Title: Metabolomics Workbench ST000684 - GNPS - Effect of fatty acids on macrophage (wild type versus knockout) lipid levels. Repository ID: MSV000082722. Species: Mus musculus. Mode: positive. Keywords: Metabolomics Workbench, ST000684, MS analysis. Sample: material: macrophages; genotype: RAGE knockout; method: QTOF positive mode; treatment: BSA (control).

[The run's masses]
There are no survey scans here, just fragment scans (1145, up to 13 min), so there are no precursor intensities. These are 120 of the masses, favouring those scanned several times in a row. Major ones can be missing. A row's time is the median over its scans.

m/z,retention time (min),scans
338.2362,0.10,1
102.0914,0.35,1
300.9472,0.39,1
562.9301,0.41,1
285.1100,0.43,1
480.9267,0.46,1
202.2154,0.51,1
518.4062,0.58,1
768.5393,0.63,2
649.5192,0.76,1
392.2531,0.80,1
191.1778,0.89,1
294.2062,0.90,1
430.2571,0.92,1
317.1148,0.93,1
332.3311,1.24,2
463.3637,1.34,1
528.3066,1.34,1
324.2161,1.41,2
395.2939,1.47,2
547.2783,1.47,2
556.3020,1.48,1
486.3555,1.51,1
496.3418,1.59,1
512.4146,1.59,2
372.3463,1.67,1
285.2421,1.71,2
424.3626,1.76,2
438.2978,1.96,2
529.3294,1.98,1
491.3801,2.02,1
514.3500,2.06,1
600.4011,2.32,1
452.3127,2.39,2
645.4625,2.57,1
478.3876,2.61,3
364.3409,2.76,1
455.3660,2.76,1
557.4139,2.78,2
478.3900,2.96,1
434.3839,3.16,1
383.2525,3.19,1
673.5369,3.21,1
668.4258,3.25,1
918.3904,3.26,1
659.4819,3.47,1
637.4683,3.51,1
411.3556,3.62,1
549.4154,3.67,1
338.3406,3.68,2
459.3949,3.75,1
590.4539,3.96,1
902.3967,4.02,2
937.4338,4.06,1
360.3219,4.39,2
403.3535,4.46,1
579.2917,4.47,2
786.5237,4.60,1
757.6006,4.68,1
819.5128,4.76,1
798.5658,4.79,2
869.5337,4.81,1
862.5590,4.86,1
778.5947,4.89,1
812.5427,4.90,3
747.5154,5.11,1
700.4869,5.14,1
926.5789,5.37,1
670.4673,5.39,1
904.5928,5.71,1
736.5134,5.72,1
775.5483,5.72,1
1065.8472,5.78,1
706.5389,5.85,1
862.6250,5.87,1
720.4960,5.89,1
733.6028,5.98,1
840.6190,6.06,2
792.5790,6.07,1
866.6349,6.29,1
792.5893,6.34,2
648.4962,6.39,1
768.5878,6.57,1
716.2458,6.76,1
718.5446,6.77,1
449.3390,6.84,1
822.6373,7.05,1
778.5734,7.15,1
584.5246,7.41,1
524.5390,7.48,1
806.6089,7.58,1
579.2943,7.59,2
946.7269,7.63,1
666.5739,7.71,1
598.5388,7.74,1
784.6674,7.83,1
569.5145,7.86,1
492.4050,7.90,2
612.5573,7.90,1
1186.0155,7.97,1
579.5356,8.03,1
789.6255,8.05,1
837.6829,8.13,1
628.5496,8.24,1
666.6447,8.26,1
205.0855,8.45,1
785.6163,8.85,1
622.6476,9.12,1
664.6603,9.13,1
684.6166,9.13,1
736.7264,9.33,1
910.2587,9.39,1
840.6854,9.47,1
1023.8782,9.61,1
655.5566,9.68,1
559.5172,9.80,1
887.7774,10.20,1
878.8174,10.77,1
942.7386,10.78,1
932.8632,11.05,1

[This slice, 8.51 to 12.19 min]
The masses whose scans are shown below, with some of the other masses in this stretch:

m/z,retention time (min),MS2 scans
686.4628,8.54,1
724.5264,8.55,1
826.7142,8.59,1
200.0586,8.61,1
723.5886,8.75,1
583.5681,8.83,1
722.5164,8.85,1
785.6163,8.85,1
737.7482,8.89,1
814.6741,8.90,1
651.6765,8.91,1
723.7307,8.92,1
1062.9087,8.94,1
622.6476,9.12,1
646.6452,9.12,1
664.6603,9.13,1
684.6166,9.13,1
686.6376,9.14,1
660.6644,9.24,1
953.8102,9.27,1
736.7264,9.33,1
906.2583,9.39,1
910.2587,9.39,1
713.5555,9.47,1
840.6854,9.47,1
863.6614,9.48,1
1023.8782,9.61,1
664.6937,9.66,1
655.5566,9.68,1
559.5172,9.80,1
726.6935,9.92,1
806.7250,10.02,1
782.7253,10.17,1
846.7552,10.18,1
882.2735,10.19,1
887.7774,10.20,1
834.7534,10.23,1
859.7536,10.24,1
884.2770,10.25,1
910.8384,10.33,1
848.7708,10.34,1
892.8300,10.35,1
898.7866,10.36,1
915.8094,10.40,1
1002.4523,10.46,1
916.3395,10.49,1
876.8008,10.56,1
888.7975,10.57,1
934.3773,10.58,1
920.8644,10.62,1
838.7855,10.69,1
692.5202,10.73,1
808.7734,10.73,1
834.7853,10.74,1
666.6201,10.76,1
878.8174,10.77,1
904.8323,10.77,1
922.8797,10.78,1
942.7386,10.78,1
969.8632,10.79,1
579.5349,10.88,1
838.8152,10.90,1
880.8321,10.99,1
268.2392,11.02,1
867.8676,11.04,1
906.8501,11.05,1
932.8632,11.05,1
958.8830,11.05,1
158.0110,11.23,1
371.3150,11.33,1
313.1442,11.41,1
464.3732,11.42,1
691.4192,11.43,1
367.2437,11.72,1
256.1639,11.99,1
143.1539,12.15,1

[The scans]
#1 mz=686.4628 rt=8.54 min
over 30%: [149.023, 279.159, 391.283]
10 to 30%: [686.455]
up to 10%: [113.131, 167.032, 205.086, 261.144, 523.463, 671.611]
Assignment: Ion formula probably C40H64NO8+. This ion alone may not settle the call. (p = 0.73).
Assigned peaks:
- 686.455 C40H64NO8+ (precursor)
- 391.283 C24H39O4+
- 279.159 C16H23O4+
- 205.086 C12H13O3+
- 149.023 C8H5O3+

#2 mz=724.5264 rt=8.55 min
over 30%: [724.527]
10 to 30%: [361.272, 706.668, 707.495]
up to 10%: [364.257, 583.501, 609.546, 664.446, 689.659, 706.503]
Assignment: Likely the lipid PE O-36:5 (C41H74NO7P, [M+H]+). (p = 0.81).
Assigned peaks:
- 724.527 C41H75NO7P+ (precursor)
- 707.495 C41H72O7P+
- 664.446 C38H65O7P+•
- 361.272 C23H37O3+

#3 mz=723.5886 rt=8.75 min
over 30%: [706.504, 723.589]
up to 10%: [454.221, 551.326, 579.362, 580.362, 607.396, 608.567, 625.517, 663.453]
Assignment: Composition C45H80NaO5+; not identified further. This ion alone may not settle the call.

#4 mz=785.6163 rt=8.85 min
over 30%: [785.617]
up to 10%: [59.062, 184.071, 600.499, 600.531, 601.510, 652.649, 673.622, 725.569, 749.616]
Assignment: Likely the lipid PC O-36:4 (C44H82NO7P, [M+NH4]+). (p = 0.73).
Assigned peaks:
- 785.617 C44H86N2O7P+ (precursor)
- 725.569 C42H80NO6P+•
- 600.531 C39H70NO3+

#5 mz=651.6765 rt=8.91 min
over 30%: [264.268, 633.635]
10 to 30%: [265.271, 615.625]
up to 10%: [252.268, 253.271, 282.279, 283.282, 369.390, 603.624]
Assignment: Ion formula probably C42H87N2O2+. This ion alone may not settle the call. Some main peaks are unassigned, so the spectrum may be mixed.

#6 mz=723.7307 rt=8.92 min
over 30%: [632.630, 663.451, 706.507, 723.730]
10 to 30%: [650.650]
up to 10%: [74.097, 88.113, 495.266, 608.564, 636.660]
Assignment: By mass alone: 88.113 C5H14N+, 74.097 C4H12N+.

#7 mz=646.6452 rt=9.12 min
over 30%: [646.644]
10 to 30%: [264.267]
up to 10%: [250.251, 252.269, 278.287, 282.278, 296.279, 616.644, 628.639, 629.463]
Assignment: A weak lead: Cer 43:1;O2, C43H85NO3, [M+H-H2O]+. (p = 0.68).
Assigned peaks:
- 646.644 C43H84NO2+ (precursor)
- 628.639 C43H82NO+
- 282.278 C18H36NO+
- 264.267 C18H34N+
- 252.269 C17H34N+

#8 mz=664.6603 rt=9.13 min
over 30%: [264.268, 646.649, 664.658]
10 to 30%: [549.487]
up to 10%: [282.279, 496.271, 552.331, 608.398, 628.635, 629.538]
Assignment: Appears at about the same time as scan 7, and the two masses fit one molecule, C43H85NO3, as [M+H-H2O]+ there and [M+H]+ here. [M+H]+ of Cer 18:1;O2/25:0, C43H85NO3 (rule-based lipid annotation).
Assigned peaks:
- 664.658 C43H86NO3+ (precursor)
- 646.649 C43H84NO2+
- 628.635 C43H82NO+
- 282.279 C18H36NO+
- 264.268 C18H34N+

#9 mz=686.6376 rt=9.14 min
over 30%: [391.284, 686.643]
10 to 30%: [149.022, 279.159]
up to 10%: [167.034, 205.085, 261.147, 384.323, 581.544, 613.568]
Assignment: Elutes with scan 8, and the two masses fit one molecule, C43H85NO3, as [M+H]+ there and [M+Na]+ here. The ion is then C43H85NNaO3+.

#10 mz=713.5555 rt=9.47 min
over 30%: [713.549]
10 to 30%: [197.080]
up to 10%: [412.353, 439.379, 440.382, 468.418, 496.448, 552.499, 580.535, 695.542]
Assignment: Ion formula probably C48H73O4+. (p = 0.59).
Assigned peaks:
- 713.549 C48H73O4+ (precursor)
- 197.080 C10H13O4+

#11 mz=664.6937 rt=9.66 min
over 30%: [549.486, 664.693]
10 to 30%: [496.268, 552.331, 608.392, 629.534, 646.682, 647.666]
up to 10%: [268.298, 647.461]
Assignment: Precursor loses NH3 to 647.666, H2O to 646.682.

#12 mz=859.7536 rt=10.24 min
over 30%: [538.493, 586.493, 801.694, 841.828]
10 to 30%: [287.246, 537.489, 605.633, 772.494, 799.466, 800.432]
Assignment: Ion formula probably C54H100NO6+. What was isolated is the M+1 isotope of that ion.

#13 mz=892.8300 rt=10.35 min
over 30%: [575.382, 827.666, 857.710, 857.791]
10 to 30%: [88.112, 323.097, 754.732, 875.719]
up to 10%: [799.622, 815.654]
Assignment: Ion formula probably C56H110NO6+. This scan alone may not settle the call.

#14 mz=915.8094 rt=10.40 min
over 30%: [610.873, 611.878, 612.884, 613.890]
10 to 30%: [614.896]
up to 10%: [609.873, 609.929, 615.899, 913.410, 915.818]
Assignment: Ion formula probably C57H107N2O6+. This ion alone may not settle the call. Some main peaks are unassigned, so the spectrum may be mixed.

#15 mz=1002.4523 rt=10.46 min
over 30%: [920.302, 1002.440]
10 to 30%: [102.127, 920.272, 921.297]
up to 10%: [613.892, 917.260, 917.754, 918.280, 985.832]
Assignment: By mass alone: 102.127 C6H16N+.

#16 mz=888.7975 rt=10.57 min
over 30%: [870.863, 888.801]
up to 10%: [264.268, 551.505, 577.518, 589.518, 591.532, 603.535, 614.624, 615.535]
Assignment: Composition C56H106NO6+; not identified further.

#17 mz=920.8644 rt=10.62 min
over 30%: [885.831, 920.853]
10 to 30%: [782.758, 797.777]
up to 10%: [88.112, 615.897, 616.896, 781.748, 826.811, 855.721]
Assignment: Ion formula probably C58H114NO6+.

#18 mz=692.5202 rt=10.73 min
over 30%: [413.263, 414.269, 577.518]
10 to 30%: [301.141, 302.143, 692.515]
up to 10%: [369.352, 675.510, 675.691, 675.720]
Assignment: Ion formula probably C37H75NO8P+. (p = 0.82). Likely class: Glycerophospholipids.
Assigned peaks:
- 692.515 C37H75NO8P+ (precursor)
- 413.263 C19H42O7P+
- 369.352 C27H45+

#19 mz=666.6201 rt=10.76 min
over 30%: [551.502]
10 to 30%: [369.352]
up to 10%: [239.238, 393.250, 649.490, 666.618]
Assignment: Ion formula probably C45H80NO2+. (p = 0.81).
Assigned peaks:
- 666.618 C45H80NO2+ (precursor)
- 551.502 C38H65NO+•
- 369.352 C27H45+

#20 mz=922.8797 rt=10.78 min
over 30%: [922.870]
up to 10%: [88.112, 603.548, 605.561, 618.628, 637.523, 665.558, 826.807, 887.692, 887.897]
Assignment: Ion formula probably C58H116NO6+.

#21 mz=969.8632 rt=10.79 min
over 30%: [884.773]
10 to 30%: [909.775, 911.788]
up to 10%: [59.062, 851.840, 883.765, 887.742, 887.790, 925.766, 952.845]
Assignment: Ion formula probably C61H113N2O6+. This ion alone may not settle the call.

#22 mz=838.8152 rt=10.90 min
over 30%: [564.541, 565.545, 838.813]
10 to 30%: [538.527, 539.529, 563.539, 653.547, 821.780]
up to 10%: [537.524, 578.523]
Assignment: Ion formula probably C53H106NO5+. What was isolated is the M+2 isotope of that ion.

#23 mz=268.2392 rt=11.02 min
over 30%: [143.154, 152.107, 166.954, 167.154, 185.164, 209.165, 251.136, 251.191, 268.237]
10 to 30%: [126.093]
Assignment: Precursor loses C3H9N to 209.165. By mass alone: 167.154 C10H19N2+, 152.107 C9H14NO+, 143.154 C8H19N2+.

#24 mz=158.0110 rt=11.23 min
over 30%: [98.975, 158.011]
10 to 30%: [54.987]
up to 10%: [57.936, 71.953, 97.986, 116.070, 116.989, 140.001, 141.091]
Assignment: Likely inorganic or metal-containing ion. (p = 0.80)

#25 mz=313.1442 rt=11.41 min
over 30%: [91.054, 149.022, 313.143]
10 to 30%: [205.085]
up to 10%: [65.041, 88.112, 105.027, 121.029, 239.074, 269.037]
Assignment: Ion formula probably C19H21O4+. This spectrum alone may not be enough to confirm it. (p = 0.66).
Assigned peaks:
- 313.143 C19H21O4+ (precursor)
- 205.085 C12H13O3+
- 149.022 C8H5O3+
- 91.054 C7H7+
Structure candidates for C19H20O4 [M+H]+, most likely first:
- Benzyl butyl phthalate, CCCCOC(=O)c1ccccc1C(=O)OCc1ccccc1, p=0.55
- something else, p=0.45

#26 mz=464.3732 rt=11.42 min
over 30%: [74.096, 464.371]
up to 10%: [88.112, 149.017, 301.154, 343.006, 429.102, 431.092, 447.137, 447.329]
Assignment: Ion formula probably C28H50NO4+. This scan alone may not settle the call. (p = 0.68).
Assigned peaks:
- 464.371 C28H50NO4+ (precursor)
- 88.112 C5H14N+
- 74.096 C4H12N+

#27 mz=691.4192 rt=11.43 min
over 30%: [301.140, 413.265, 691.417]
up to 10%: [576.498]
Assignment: Ion formula probably C40H60NaO8+. (p = 0.64).
Assigned peaks:
- 691.417 C40H60NaO8+ (precursor)
- 301.140 C16H22NaO4+

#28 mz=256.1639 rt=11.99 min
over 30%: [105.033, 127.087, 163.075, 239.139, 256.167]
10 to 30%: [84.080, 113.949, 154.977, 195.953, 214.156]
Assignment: Ion formula probably C12H22N3O3+. (p = 0.87).
Assigned peaks:
- 256.167 C12H22N3O3+ (precursor)
- 239.139 C12H19N2O3+
- 163.075 C10H11O2+
- 127.087 C6H11N2O+
- 105.033 C7H5O+
- 84.080 C5H10N+

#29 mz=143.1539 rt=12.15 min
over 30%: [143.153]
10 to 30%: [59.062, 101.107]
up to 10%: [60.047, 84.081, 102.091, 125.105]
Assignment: Likely formula C8H18N2 ([M+H]+, ion C8H19N2+). (p = 0.87). Likely class: Organonitrogen compounds.
Assigned peaks:
- 143.153 C8H19N2+ (precursor)
- 101.107 C5H13N2+
- 84.081 C5H10N+
Structure candidates for C8H18N2 [M+H]+, most likely first:
- N,N'-di(propan-2-yl)ethene-1,2-diamine, CC(C)NC=CNC(C)C, p=0.06
- N,N'-di(propan-2-yl)ethanimidamide, CC(=NC(C)C)NC(C)C, p=0.06
- something else, p=0.88

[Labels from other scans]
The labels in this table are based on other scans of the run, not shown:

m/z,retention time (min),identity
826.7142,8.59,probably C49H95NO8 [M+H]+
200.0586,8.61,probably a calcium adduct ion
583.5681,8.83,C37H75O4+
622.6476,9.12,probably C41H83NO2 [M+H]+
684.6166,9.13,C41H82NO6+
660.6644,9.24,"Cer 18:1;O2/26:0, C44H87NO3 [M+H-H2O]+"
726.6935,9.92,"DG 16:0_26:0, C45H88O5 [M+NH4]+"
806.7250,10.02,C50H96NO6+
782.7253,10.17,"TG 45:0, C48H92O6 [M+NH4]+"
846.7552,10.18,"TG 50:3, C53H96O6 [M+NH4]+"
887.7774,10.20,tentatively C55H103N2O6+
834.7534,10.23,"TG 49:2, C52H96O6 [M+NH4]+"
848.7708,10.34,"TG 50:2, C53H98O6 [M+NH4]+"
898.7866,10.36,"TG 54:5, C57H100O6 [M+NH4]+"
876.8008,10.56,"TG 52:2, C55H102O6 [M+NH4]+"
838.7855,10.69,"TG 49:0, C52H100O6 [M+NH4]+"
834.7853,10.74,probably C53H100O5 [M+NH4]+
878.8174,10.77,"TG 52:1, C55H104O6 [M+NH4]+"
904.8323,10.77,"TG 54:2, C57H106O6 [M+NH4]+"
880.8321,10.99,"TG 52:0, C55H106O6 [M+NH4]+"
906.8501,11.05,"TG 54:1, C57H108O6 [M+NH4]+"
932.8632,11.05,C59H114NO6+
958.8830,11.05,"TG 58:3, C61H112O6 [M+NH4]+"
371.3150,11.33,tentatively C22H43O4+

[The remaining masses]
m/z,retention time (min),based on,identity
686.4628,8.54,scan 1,tentatively C40H64NO8+
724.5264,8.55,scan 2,"likely PE O-36:5, C41H74NO7P [M+H]+"
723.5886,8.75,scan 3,probably C45H80NaO5+
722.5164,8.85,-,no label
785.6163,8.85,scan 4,"likely PC O-36:4, C44H82NO7P [M+NH4]+"
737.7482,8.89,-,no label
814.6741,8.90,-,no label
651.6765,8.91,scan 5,tentatively C42H87N2O2+ (the spectrum may be mixed)
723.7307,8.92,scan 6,no label
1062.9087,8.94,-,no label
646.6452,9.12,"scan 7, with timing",probably [M+H-H2O]+ of the molecule that gives 664.6603 (Cer 18:1;O2/25:0)
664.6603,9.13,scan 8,"Cer 18:1;O2/25:0, C43H85NO3 [M+H]+"
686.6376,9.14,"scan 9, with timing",probably [M+Na]+ of the molecule that gives 664.6603 (Cer 18:1;O2/25:0)
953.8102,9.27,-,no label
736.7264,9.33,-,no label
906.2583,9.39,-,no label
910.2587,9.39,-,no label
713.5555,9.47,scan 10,tentatively C48H73O4+
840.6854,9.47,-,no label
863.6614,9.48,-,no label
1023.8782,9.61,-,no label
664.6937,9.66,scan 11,no label
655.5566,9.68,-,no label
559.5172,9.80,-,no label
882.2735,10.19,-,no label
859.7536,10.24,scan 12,perhaps an isotope peak of C54H100NO6+
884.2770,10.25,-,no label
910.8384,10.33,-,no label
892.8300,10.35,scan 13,tentatively C56H110NO6+
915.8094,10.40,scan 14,tentatively C57H107N2O6+ (the spectrum may be mixed)
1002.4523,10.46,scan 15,no label
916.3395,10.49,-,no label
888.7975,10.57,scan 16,probably C56H106NO6+
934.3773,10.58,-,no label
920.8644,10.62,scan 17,tentatively C58H114NO6+
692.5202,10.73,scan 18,tentatively C37H75NO8P+
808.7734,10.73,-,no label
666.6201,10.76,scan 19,tentatively C45H80NO2+
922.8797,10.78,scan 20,tentatively C58H116NO6+
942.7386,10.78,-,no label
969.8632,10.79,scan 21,tentatively C61H113N2O6+
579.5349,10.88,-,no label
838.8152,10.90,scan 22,perhaps an isotope peak of C53H106NO5+
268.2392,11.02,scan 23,no label
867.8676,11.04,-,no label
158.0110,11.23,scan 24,probably an inorganic or metal-containing ion
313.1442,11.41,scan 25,tentatively C19H21O4+
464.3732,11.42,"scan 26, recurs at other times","tentatively C28H50NO4+ (perhaps background, or a peak's tail)"
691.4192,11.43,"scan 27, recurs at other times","tentatively C40H60NaO8+ (perhaps background, or a peak's tail)"
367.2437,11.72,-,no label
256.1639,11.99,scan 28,tentatively C12H22N3O3+
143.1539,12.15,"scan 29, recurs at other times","probably C8H18N2 [M+H]+ (perhaps background, or a peak's tail)"

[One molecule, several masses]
- At 9.13 min, 3 masses probably come from one molecule, Cer 18:1;O2/25:0 (C43H85NO3): 664.6603 [M+H]+, 686.6376 [M+Na]+ and 646.6452 [M+H-H2O]+.